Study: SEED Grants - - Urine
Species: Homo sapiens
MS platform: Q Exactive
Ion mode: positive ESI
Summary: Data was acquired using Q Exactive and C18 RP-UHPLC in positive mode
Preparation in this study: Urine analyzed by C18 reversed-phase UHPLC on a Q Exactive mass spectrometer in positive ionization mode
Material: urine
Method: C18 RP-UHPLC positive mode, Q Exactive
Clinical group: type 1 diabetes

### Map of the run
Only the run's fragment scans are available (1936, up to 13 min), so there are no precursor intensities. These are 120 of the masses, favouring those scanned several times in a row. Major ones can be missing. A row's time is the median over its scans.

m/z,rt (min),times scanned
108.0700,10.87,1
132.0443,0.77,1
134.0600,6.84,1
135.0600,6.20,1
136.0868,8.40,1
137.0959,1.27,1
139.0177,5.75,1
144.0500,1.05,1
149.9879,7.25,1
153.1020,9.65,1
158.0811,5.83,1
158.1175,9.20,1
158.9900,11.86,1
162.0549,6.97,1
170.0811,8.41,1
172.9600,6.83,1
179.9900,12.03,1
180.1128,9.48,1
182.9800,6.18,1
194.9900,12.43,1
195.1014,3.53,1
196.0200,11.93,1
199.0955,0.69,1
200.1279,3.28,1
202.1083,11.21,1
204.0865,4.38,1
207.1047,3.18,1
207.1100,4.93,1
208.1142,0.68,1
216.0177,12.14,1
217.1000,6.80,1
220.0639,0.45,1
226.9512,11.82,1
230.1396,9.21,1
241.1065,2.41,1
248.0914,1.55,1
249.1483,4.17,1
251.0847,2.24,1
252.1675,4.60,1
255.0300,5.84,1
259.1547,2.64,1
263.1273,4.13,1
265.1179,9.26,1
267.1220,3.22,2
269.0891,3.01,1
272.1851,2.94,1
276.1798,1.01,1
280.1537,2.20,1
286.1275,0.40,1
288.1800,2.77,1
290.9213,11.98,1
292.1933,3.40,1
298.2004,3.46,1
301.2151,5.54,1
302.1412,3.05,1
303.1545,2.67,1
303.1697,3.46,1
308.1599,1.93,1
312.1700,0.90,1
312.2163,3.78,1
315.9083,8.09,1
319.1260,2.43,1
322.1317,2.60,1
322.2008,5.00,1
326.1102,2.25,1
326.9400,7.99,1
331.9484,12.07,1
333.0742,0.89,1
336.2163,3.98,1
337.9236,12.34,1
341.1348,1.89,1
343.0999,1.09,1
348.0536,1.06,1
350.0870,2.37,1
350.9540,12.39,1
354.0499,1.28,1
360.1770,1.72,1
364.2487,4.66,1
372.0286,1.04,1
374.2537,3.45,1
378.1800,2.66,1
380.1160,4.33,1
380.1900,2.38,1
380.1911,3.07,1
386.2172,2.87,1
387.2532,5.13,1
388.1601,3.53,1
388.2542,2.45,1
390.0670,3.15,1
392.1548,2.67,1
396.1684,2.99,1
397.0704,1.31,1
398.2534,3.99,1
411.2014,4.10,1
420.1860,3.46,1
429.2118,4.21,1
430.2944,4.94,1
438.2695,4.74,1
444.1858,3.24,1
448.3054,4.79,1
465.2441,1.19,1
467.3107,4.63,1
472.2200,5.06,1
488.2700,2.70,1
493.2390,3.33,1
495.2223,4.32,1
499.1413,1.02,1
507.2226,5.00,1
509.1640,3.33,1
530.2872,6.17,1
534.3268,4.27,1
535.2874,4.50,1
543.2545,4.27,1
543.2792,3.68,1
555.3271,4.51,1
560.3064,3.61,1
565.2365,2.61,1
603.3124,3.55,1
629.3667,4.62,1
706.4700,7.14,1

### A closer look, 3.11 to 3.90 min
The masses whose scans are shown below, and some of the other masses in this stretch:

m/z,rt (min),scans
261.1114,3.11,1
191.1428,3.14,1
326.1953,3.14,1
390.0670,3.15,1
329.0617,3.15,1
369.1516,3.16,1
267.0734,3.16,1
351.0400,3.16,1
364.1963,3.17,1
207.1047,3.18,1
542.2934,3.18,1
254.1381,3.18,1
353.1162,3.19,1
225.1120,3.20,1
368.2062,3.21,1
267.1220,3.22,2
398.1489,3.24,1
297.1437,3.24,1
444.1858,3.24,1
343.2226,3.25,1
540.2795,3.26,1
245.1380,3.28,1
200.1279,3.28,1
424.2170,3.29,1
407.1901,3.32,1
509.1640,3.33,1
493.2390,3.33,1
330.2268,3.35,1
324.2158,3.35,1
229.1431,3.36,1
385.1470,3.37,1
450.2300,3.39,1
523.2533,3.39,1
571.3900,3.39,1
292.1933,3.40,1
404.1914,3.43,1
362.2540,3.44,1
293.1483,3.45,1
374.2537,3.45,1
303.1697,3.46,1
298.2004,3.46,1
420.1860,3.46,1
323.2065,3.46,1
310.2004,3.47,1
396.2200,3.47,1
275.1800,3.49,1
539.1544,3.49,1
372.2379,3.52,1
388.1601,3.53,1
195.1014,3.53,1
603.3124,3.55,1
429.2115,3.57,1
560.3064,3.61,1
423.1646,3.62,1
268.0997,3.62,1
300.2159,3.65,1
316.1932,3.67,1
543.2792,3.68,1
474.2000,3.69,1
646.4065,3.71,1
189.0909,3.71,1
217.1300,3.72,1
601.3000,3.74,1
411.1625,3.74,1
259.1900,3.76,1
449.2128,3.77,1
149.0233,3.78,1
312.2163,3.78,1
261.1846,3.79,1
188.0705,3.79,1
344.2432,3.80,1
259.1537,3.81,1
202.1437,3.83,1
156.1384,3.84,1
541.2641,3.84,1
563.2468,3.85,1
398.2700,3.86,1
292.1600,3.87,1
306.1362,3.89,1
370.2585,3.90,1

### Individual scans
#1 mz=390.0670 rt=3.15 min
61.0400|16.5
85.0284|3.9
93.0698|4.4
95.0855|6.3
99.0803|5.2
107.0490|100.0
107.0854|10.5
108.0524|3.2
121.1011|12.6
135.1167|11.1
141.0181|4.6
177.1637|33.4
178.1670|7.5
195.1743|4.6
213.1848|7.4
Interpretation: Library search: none. No formula scored well. Small ions: 135.1167 C10H15+, 121.1011 C9H13+, 107.0854 C8H11+, 107.0490 C7H7O+, 99.0803 C6H11O+, 95.0855 C7H11+.

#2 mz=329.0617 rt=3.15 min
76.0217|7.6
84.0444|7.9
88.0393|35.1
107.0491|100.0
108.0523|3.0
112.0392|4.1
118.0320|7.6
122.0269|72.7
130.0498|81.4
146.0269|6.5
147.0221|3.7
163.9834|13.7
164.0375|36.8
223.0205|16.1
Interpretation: C13H17N2O4S2+; most likely C13H16N2O4S2 as [M+H]+. No structure assigned. Confidence 0.98.
Fragment ions:
76.0217 C2H6NS+
84.0444 C4H6NO+
88.0393 C3H6NO2+
107.0491 C7H7O+
112.0392 C5H6NO2+
118.0320 C4H8NOS+
122.0269 C3H8NO2S+
130.0498 C5H8NO3+ loss of C8H9NOS2
146.0269 C5H8NO2S+ loss of C8H9NO2S
163.9834 C4H6NO2S2+ loss of C9H11NO2
164.0375 C5H10NO3S+ loss of C8H7NOS
223.0205 C6H11N2O3S2+ loss of C7H6O

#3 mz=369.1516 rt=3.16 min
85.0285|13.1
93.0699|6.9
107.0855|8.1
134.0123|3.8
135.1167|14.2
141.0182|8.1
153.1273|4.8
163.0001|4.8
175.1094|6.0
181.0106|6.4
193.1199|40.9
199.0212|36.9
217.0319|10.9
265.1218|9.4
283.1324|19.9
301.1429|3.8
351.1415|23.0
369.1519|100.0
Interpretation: C16H26NaO8+; most likely C16H26O8 as [M+Na]+. No structure assigned. Confidence 0.91.
Fragment ions:
85.0285 C4H5O2+
93.0699 C7H9+
107.0855 C8H11+
135.1167 C10H15+
141.0182 C6H5O4+
153.1273 C10H17O+
163.0001 C6H4NaO4+
175.1094 C10H16NaO+ loss of C6H10O7
181.0106 C6H6NaO5+ loss of C10H20O3
193.1199 C10H18NaO2+ loss of C6H8O6
199.0212 C6H8NaO6+ loss of C10H18O2
217.0319 C6H10NaO7+ loss of C10H16O
351.1415 C16H24NaO7+ loss of H2O
369.1519 C16H26NaO8+ precursor

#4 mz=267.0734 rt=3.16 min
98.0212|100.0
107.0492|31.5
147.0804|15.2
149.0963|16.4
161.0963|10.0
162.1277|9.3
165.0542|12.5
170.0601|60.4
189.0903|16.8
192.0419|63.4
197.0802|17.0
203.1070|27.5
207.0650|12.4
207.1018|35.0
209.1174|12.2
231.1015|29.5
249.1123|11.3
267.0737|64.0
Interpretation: C13H12N2NaO3+; most likely C13H12N2O3 as [M+Na]+. No structure assigned. Confidence 0.93.
Structure candidates for C13H12N2O3 [M+Na]+, most likely first:
18% Indolyl-3-acryloylglycine, O=C(O)CNC(=O)C=Cc1c[nH]c2ccccc12
18% 2-[3-(1H-indol-2-yl)prop-2-enoylamino]acetic acid, O=C(O)CNC(=O)C=Cc1cc2ccccc2[nH]1
64% something else
Fragment ions:
98.0212 C2H5NNaO2+ loss of C11H7NO
107.0492 C7H7O+ loss of C6H5N2NaO2
147.0804 C10H11O+ loss of C3HN2NaO2
165.0542 C9H9O3+ loss of C4H3N2Na
170.0601 C11H8NO+ loss of C2H4NNaO2
192.0419 C11H7NNaO+ loss of C2H5NO2
197.0802 C11H12NNaO+•
207.0650 C12H10NNaO+•
267.0737 C13H12N2NaO3+ precursor

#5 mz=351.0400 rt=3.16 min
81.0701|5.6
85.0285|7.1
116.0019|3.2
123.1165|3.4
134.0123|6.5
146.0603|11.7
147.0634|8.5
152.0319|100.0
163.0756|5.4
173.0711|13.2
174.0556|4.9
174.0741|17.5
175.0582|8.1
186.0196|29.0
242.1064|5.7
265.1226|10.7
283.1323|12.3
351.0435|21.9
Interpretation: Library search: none. No formula scored well. Small ions: 85.0285 C4H5O2+, 81.0701 C6H9+.

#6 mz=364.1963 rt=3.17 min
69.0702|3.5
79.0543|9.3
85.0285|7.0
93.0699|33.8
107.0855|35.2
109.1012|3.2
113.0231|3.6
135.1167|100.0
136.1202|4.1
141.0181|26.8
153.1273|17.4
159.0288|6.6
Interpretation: Comes out with scan 3, and the two masses fit one molecule, C16H26O8, as [M+Na]+ there and [M+NH4]+ here. That would make the ion C16H30NO8+.
Fragment ions:
79.0543 C6H7+
85.0285 C4H5O2+
93.0699 C7H9+
107.0855 C8H11+
109.1012 C8H13+
135.1167 C10H15+
141.0181 C6H5O4+
153.1273 C10H17O+
159.0288 C6H7O5+

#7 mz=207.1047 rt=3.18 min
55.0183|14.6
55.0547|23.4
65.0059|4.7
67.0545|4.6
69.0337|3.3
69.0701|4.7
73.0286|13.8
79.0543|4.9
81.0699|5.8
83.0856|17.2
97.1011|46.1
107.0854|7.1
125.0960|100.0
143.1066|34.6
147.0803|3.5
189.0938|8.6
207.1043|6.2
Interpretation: Composition C9H19O3S+; not identified further. Confidence 0.97.
Fragment ions:
55.0183 C3H3O+
55.0547 C4H7+ loss of C5H12O3S
65.0059 CH5OS+ loss of C8H14O2
67.0545 C5H7+
69.0701 C5H9+ loss of C4H10O3S
73.0286 C3H5O2+ loss of C6H14OS
79.0543 C6H7+
81.0699 C6H9+
83.0856 C6H11+ loss of C3H8O3S
97.1011 C7H13+ loss of C2H6O3S
107.0854 C8H11+
125.0960 C8H13O+
143.1066 C8H15O2+ loss of CH4OS
189.0938 C9H17O2S+ loss of H2O
207.1043 C9H19O3S+ precursor

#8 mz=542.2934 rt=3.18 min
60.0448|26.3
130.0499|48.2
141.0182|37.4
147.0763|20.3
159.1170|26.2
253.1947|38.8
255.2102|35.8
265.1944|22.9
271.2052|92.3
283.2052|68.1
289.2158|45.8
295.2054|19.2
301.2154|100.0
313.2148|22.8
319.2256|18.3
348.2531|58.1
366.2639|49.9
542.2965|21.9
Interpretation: Tentative composition C27H44NO10+. Confidence 0.54.
Fragment ions:
60.0448 C2H6NO+
130.0499 C5H8NO3+
141.0182 C6H5O4+
159.1170 C12H15+
253.1947 C19H25+
255.2102 C19H27+
265.1944 C20H25+
271.2052 C19H27O+
283.2052 C20H27O+
289.2158 C19H29O2+
295.2054 C21H27O+
301.2154 C20H29O2+
319.2256 C20H31O3+
348.2531 C21H34NO3+ loss of C6H10O7
366.2639 C21H36NO4+ loss of C6H8O6
542.2965 C27H44NO10+ precursor

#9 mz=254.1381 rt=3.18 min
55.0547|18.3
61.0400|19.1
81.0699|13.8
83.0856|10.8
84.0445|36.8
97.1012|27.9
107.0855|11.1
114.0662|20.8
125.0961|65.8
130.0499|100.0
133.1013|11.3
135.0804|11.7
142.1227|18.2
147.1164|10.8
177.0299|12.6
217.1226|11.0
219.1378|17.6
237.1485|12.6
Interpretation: Composition C13H20NO4+; not identified further. Confidence 0.99. Likely class: Carboxylic acids and derivatives.
Fragment ions:
55.0547 C4H7+ loss of C9H13NO4
81.0699 C6H9+ loss of C7H11NO4
83.0856 C6H11+ loss of C7H9NO4
84.0445 C4H6NO+ loss of C9H14O3
97.1012 C7H13+ loss of C6H7NO4
107.0855 C8H11+ loss of C5H9NO4
125.0961 C8H13O+ loss of C5H7NO3
130.0499 C5H8NO3+ loss of C8H12O
133.1013 C10H13+ loss of C3H7NO4
135.0804 C9H11O+ loss of C4H9NO3
142.1227 C8H16NO+ loss of C5H4O3
147.1164 C11H15+ loss of C2H5NO4

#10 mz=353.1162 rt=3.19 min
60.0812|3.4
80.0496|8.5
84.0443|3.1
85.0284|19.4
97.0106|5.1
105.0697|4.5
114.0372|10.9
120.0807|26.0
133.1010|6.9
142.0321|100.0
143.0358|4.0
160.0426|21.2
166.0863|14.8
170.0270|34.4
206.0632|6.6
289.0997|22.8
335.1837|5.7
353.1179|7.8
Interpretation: Composition C16H21N2O5S+; not identified further. Confidence 0.95.
Structure candidates for C16H22N2O6S [M+H-H2O]+, most likely first:
13% O=C(O)CCC(O)NC(CS)C(=O)NC(Cc1ccccc1)C(=O)O (in silico)
87% something else
Fragment ions:
80.0496 C5H6N+
85.0284 C4H5O2+
97.0106 C5H5S+
105.0697 C8H9+
114.0372 C5H8NS+
120.0807 C8H10N+
133.1010 C10H13+
142.0321 C6H8NOS+
160.0426 C6H10NO2S+ loss of C10H11NO3
166.0863 C9H12NO2+ loss of C7H9NO3S
170.0270 C7H8NO2S+ loss of C9H13NO3
206.0632 C11H12NOS+ loss of C5H9NO4
289.0997 C15H17N2O2S+ loss of CH2O2 + H2O
353.1179 C16H21N2O5S+ precursor

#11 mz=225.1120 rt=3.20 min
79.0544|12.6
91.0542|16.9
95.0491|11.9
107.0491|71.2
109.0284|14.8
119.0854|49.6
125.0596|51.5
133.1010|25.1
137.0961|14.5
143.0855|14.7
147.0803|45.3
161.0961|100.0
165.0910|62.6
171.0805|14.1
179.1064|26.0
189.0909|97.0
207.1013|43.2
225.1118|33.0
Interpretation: Composition C12H17O4+; not identified further. Confidence 1.00.
Fragment ions:
79.0544 C6H7+ loss of C6H10O4
91.0542 C7H7+ loss of C5H10O4
95.0491 C6H7O+ loss of C6H10O3
107.0491 C7H7O+ loss of C5H10O3
109.0284 C6H5O2+ loss of C6H12O2
119.0854 C9H11+ loss of C3H6O4
125.0596 C7H9O2+ loss of C5H8O2
133.1010 C10H13+ loss of C2H4O4
137.0961 C9H13O+ loss of C3H4O3
143.0855 C11H11+
147.0803 C10H11O+ loss of C2H6O3
161.0961 C11H13O+ loss of CH2O2 + H2O
165.0910 C10H13O2+ loss of C2H4O2
171.0805 C12H11O+ loss of 3 H2O
179.1064 C11H15O2+ loss of CH2O2
189.0909 C12H13O2+ loss of 2 H2O
207.1013 C12H15O3+ loss of H2O
225.1118 C12H17O4+ precursor

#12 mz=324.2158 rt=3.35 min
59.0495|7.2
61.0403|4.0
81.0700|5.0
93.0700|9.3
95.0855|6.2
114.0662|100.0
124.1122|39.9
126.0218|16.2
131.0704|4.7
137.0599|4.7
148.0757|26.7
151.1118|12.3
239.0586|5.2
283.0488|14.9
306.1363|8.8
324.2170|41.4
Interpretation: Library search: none. No formula scored well. Small ions: 151.1118 C10H15O+, 124.1122 C8H14N+, 114.0662 C4H8N3O+, 95.0855 C7H11+, 93.0700 C7H9+, 81.0700 C6H9+, 59.0495 C3H7O+.

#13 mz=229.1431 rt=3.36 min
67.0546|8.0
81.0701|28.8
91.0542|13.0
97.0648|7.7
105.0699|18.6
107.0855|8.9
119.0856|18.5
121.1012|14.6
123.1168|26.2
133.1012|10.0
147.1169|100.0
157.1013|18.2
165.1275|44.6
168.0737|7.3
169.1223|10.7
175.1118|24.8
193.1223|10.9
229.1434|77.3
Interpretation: Probably FA 12:2;O2, C12H20O4, as [M+H]+. Confidence 0.75.
Fragment ions:
67.0546 C5H7+ loss of C7H14O4
81.0701 C6H9+ loss of C6H12O4
91.0542 C7H7+
97.0648 C6H9O+ loss of C6H12O3
105.0699 C8H9+
107.0855 C8H11+ loss of C4H10O4
119.0856 C9H11+
121.1012 C9H13+ loss of C3H8O4
123.1168 C9H15+ loss of C3H6O4
133.1012 C10H13+
147.1169 C11H15+
157.1013 C12H13+
165.1275 C11H17O+ loss of CH2O2 + H2O
169.1223 C10H17O2+ loss of C2H4O2
175.1118 C12H15O+ loss of 3 H2O
193.1223 C12H17O2+ loss of 2 H2O
229.1434 C12H21O4+ precursor

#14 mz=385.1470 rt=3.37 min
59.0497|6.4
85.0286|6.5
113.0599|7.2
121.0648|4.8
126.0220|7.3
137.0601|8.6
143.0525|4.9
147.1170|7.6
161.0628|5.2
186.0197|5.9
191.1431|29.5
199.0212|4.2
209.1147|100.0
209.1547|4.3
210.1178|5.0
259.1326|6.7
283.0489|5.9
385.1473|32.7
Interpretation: C16H26NaO9+; most likely C16H26O9 as [M+Na]+. No structure assigned. Confidence 0.80.
Fragment ions:
59.0497 C3H7O+
85.0286 C4H5O2+
113.0599 C6H9O2+
121.0648 C8H9O+
137.0601 C8H9O2+
147.1170 C11H15+
191.1431 C13H19O+ loss of C3H7NaO8
199.0212 C6H8NaO6+ loss of C10H18O3
209.1147 C10H18NaO3+ loss of C6H8O6
385.1473 C16H26NaO9+ precursor

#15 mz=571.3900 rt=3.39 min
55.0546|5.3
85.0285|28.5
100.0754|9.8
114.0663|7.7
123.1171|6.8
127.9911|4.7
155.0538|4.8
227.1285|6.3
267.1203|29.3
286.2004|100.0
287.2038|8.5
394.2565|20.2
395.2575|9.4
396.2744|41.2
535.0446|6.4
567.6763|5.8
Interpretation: Possibly a dimer of the ion at 286.2004. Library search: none. No formula scored well. Small ions: 123.1171 C9H15+, 114.0663 C4H8N3O+, 85.0285 C4H5O2+, 55.0546 C4H7+.

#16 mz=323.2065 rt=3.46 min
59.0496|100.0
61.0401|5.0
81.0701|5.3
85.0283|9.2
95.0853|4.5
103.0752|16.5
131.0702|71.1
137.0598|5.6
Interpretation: C15H31O7+; most likely C15H30O7 as [M+H]+. No structure assigned. This scan alone may not settle the call. Confidence 0.82.
Structure candidates for C15H30O7 [M+H]+, most likely first:
13% CC(O)COC(C)COC(C)COC(C)COC(C)C(=O)O (in silico)
3% CC(O)COC(C)COC(C)COC(C)COCCC(=O)O
84% something else
Fragment ions:
59.0496 C3H7O+
81.0701 C6H9+
85.0283 C4H5O2+
95.0853 C7H11+
103.0752 C5H11O2+
131.0702 C6H11O3+ loss of C9H20O4
137.0598 C8H9O2+

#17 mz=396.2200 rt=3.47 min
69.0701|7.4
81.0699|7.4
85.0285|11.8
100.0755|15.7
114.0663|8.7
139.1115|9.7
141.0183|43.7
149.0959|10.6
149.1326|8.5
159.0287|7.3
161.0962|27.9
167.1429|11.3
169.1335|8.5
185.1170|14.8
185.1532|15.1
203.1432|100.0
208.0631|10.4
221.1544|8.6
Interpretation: Tentative composition C21H34NO4S+. This ion alone may not settle the call. Confidence 0.51.
Fragment ions:
69.0701 C5H9+
81.0699 C6H9+
85.0285 C4H5O2+
100.0755 C5H10NO+
139.1115 C9H15O+
141.0183 C6H5O4+
149.0959 C10H13O+
149.1326 C11H17+
161.0962 C11H13O+
167.1429 C11H19O+
185.1170 C10H17O3+
185.1532 C11H21O2+
203.1432 C14H19O+ loss of C7H15NO3S
208.0631 C7H14NO4S+ loss of C14H20
221.1544 C14H21O2+ loss of C7H13NO2S

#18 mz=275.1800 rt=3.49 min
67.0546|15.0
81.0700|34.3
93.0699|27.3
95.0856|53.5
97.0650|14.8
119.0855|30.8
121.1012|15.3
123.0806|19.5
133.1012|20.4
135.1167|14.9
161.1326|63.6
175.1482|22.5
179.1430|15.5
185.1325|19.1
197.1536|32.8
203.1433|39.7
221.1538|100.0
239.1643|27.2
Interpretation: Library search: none. No formula scored well. Small ions: 119.0855 C9H11+, 97.0650 C6H9O+, 95.0856 C7H11+, 93.0699 C7H9+, 81.0700 C6H9+, 67.0546 C5H7+.

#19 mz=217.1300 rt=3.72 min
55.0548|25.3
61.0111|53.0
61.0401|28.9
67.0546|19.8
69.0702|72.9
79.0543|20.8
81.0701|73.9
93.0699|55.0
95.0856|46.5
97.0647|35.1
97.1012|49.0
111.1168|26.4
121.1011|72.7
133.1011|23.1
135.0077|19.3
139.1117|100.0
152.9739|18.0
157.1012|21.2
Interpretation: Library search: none. No formula scored well. Small ions: 139.1117 C9H15O+, 133.1011 C10H13+, 121.1011 C9H13+, 111.1168 C8H15+, 97.1012 C7H13+, 97.0647 C6H9O+, 95.0856 C7H11+, 93.0699 C7H9+, 81.0701 C6H9+, 79.0543 C6H7+, 69.0702 C5H9+, 67.0546 C5H7+, 55.0548 C4H7+.

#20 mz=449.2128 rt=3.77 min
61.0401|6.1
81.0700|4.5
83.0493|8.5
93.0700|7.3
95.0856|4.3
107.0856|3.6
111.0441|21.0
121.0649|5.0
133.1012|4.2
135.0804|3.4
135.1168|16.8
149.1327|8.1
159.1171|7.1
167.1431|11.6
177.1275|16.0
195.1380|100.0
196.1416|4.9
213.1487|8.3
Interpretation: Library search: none. Candidate ion formulas, none certain: C19H33N2O10+, score 0.77. If C19H33N2O10+: fragment formulas: 213.1487 C12H21O3+, 195.1380 C12H19O2+, 177.1275 C12H17O+, 167.1431 C11H19O+, 159.1171 C12H15+, 149.1327 C11H17+, 135.1168 C10H15+, 133.1012 C10H13+, 121.0649 C8H9O+, 111.0441 C6H7O2+, 95.0856 C7H11+, 93.0700 C7H9+, 83.0493 C5H7O+, 81.0700 C6H9+.

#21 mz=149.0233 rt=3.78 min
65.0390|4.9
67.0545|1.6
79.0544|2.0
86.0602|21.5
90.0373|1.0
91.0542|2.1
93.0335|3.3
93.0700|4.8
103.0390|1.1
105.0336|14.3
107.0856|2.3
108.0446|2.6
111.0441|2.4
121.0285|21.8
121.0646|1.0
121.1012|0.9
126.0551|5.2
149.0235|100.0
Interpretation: Composition C8H5O3+; not identified further. This scan alone may not settle the call. Confidence 0.98.
Fragment ions:
65.0390 C5H5+ loss of C3O3
93.0335 C6H5O+ loss of C2O2
105.0336 C7H5O+ loss of CO2
121.0285 C7H5O2+ loss of CO
149.0235 C8H5O3+ precursor

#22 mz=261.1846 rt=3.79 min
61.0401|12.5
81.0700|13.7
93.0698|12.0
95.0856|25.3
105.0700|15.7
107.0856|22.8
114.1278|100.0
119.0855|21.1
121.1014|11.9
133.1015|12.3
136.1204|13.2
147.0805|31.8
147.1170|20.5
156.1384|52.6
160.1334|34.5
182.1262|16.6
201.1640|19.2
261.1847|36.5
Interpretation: Composition C17H25O2+; not identified further.

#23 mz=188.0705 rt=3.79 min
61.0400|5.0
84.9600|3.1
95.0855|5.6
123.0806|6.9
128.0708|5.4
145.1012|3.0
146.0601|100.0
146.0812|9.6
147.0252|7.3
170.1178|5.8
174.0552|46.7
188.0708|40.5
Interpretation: Tentative composition C11H10NO2+. May be an in-source fragment. Confidence 0.80.
Fragment ions:
146.0601 C9H8NO+ loss of C2H2O
174.0552 C10H8NO2+ loss of CH2
188.0708 C11H10NO2+ precursor

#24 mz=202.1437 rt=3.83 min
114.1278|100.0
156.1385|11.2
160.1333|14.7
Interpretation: Likely N-Acetylaminooctanoic acid, CCCCCCC(NC(C)=O)C(=O)O (C10H19NO3, [M+H]+). Confidence 0.73.
Structure candidates for C10H19NO3 [M+H]+, most likely first:
73% N-Acetylaminooctanoic acid, CCCCCCC(NC(C)=O)C(=O)O
27% something else
Fragment ions:
114.1278 C7H16N+ loss of C3H4O3
156.1385 C9H18NO+ loss of CH2O2
160.1333 C8H18NO2+ loss of C2H2O

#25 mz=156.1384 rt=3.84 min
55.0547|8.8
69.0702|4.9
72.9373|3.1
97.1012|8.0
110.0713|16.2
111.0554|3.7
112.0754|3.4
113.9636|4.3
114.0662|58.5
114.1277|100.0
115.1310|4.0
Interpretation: Tentative composition C9H18NO+. May be an in-source fragment. Confidence 0.63.
Fragment ions:
55.0547 C4H7+ loss of C5H11NO
69.0702 C5H9+ loss of C4H9NO
97.1012 C7H13+ loss of C2H5NO
114.1277 C7H16N+ loss of C2H2O

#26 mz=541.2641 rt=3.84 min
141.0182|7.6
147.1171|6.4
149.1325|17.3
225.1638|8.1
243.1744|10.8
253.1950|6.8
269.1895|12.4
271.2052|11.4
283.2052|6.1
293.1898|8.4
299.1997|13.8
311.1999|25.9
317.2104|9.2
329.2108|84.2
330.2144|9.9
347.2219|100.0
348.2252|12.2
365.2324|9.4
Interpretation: [M+H]+ of C27H40O11; a weak lead is CC12CCC(OC3OC(C(=O)O)C(O)C(O)C3O)CC1CCC1C2C(=O)CC2(C)C1CCC2(O)C(=O)CO or something close to it. Confidence 0.52.
Structure candidates for C27H40O11 [M+H]+, most likely first:
33% CC12CCC(OC3OC(C(=O)O)C(O)C(O)C3O)CC1CCC1C2C(=O)CC2(C)C1CCC2(O)C(=O)CO
23% CC12CCC(O)CC1CCC1C2C(=O)CC2(C)C1CCC2(O)C(=O)COC1OC(C(=O)O)C(O)C(O)C1O
44% something else
Fragment ions:
141.0182 C6H5O4+
147.1171 C11H15+
149.1325 C11H17+
225.1638 C17H21+
243.1744 C17H23O+
253.1950 C19H25+
269.1895 C19H25O+
271.2052 C19H27O+
283.2052 C20H27O+
293.1898 C21H25O+
299.1997 C20H27O2+
311.1999 C21H27O2+
317.2104 C20H29O3+
329.2108 C21H29O3+
347.2219 C21H31O4+ loss of C6H10O7
365.2324 C21H33O5+ loss of C6H8O6

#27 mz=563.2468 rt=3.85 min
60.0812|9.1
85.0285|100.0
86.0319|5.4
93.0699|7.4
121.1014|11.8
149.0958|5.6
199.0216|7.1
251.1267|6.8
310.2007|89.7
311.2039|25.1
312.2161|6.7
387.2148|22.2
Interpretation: Appears at about the same time as scan 26, and the two masses fit one molecule, C27H40O11, as [M+H]+ there and [M+Na]+ here. So this ion is probably C27H40NaO11+.
Fragment ions:
85.0285 C4H5O2+
93.0699 C7H9+
121.1014 C9H13+
149.0958 C10H13O+
199.0216 C6H8NaO6+
251.1267 C14H19O4+
387.2148 C21H32NaO5+ loss of C6H8O6

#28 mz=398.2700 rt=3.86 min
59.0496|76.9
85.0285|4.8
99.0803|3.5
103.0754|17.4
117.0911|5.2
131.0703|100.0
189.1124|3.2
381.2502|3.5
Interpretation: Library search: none. Candidate ion formulas, none certain: C25H36NO3+, score 0.37. Small ions: 131.0703 C6H11O3+, 117.0911 C6H13O2+, 103.0754 C5H11O2+, 59.0496 C3H7O+.

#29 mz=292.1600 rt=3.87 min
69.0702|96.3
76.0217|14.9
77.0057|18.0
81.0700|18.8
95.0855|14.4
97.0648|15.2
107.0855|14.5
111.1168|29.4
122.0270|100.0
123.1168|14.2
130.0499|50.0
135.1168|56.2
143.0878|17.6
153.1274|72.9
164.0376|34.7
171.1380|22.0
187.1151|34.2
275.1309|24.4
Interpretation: Tentative composition C13H26NO4S+. Confidence 0.80.
Fragment ions:
69.0702 C5H9+
76.0217 C2H6NS+
77.0057 C2H5OS+
81.0700 C6H9+
95.0855 C7H11+ loss of C6H15NO4S
97.0648 C6H9O+ loss of C7H17NO3S
107.0855 C8H11+
111.1168 C8H15+ loss of C5H11NO4S
122.0270 C3H8NO2S+ loss of C10H18O2
123.1168 C9H15+ loss of C4H11NO4S
130.0499 C5H8NO3+ loss of C8H18OS
135.1168 C10H15+
153.1274 C10H17O+ loss of C3H9NO3S
164.0376 C5H10NO3S+ loss of C8H16O
171.1380 C10H19O2+ loss of C3H7NO2S
187.1151 C10H19OS+ loss of C3H7NO3
275.1309 C13H23O4S+ loss of NH3

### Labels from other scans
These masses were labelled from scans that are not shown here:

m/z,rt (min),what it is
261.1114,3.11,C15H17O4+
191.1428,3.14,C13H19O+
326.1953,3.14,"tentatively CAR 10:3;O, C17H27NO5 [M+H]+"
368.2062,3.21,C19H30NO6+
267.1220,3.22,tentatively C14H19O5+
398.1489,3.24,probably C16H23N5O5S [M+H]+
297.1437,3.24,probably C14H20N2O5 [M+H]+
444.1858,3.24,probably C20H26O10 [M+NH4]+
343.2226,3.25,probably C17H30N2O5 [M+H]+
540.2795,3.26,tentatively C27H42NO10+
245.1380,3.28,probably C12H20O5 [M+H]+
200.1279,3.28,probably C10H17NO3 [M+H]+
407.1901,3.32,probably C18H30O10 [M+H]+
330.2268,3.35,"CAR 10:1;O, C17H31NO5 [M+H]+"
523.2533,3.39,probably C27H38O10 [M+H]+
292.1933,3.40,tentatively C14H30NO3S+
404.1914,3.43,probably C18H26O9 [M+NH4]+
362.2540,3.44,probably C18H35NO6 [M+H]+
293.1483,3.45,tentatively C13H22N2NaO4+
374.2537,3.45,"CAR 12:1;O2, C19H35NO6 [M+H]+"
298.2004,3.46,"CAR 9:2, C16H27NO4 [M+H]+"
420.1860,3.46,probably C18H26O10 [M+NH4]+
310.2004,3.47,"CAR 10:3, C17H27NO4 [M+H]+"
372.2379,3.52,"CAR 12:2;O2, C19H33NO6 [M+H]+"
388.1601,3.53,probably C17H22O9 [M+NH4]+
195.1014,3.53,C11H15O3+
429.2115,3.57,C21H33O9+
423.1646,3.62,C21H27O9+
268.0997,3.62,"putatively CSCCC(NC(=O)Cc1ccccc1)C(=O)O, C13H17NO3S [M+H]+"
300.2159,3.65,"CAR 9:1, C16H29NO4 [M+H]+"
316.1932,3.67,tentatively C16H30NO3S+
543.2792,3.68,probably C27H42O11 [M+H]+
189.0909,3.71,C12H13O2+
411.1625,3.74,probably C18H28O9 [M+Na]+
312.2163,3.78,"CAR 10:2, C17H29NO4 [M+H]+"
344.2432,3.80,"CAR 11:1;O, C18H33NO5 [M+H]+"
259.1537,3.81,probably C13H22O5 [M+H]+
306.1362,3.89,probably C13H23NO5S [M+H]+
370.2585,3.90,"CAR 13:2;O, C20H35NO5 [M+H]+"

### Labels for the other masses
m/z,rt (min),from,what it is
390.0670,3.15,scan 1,unlabelled
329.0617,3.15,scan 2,probably C13H16N2O4S2 [M+H]+
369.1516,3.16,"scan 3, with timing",probably [M+Na]+ of the molecule that gives 364.1963 (C16H26O8)
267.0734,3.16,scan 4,probably C13H12N2O3 [M+Na]+
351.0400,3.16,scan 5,unlabelled
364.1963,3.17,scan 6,probably C16H26O8 [M+NH4]+
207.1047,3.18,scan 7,C9H19O3S+
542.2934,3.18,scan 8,tentatively C27H44NO10+
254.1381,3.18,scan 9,C13H20NO4+
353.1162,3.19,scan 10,C16H21N2O5S+
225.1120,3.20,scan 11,C12H17O4+
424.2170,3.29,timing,probably [M+NH4]+ of the molecule that gives 407.1901 (C18H30O10)
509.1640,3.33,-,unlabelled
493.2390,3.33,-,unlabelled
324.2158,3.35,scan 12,unlabelled
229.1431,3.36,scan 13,"likely FA 12:2;O2, C12H20O4 [M+H]+"
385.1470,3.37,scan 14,probably C16H26O9 [M+Na]+
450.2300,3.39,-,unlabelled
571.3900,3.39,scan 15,unlabelled
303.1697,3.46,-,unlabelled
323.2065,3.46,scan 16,probably C15H30O7 [M+H]+
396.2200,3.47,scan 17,tentatively C21H34NO4S+
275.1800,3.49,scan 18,unlabelled
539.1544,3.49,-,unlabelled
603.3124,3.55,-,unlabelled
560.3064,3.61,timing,probably [M+NH4]+ of the molecule that gives 543.2792 (C27H42O11)
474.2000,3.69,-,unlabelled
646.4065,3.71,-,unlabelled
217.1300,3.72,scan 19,unlabelled
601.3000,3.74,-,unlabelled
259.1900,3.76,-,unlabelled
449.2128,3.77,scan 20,unlabelled
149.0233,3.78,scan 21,probably C8H5O3+
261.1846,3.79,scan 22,probably C17H25O2+
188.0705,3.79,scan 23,tentatively C11H10NO2+
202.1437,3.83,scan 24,"likely N-Acetylaminooctanoic acid, C10H19NO3 [M+H]+"
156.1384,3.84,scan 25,tentatively C9H18NO+
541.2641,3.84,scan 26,"tentatively CC12CCC(OC3OC(C(=O)O)C(O)C(O)C3O)CC1CCC1C2C(=O)CC2(C)C1CCC2(O)C(=O)CO or an isomer, C27H40O11 [M+H]+"
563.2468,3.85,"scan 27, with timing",probably [M+Na]+ of the molecule that gives 541.2641 (C27H40O11)
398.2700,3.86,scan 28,unlabelled
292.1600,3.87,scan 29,tentatively C13H26NO4S+

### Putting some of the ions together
- At 3.17 min, 2 masses probably come from one molecule, C16H26O8: 364.1963 [M+NH4]+ and 369.1516 [M+Na]+.
- At 3.32 min, 2 masses probably come from one molecule, C18H30O10: 407.1901 [M+H]+ and 424.2170 [M+NH4]+.
- At 3.68 min, 2 masses probably come from one molecule, C27H42O11: 543.2792 [M+H]+ and 560.3064 [M+NH4]+.
- At 3.84 min, 2 masses probably come from one molecule, tentatively CC12CCC(OC3OC(C(=O)O)C(O)C(O)C3O)CC1CCC1C2C(=O)CC2(C)C1CCC2(O)C(=O)CO or an isomer (C27H40O11): 541.2641 [M+H]+ and 563.2468 [M+Na]+.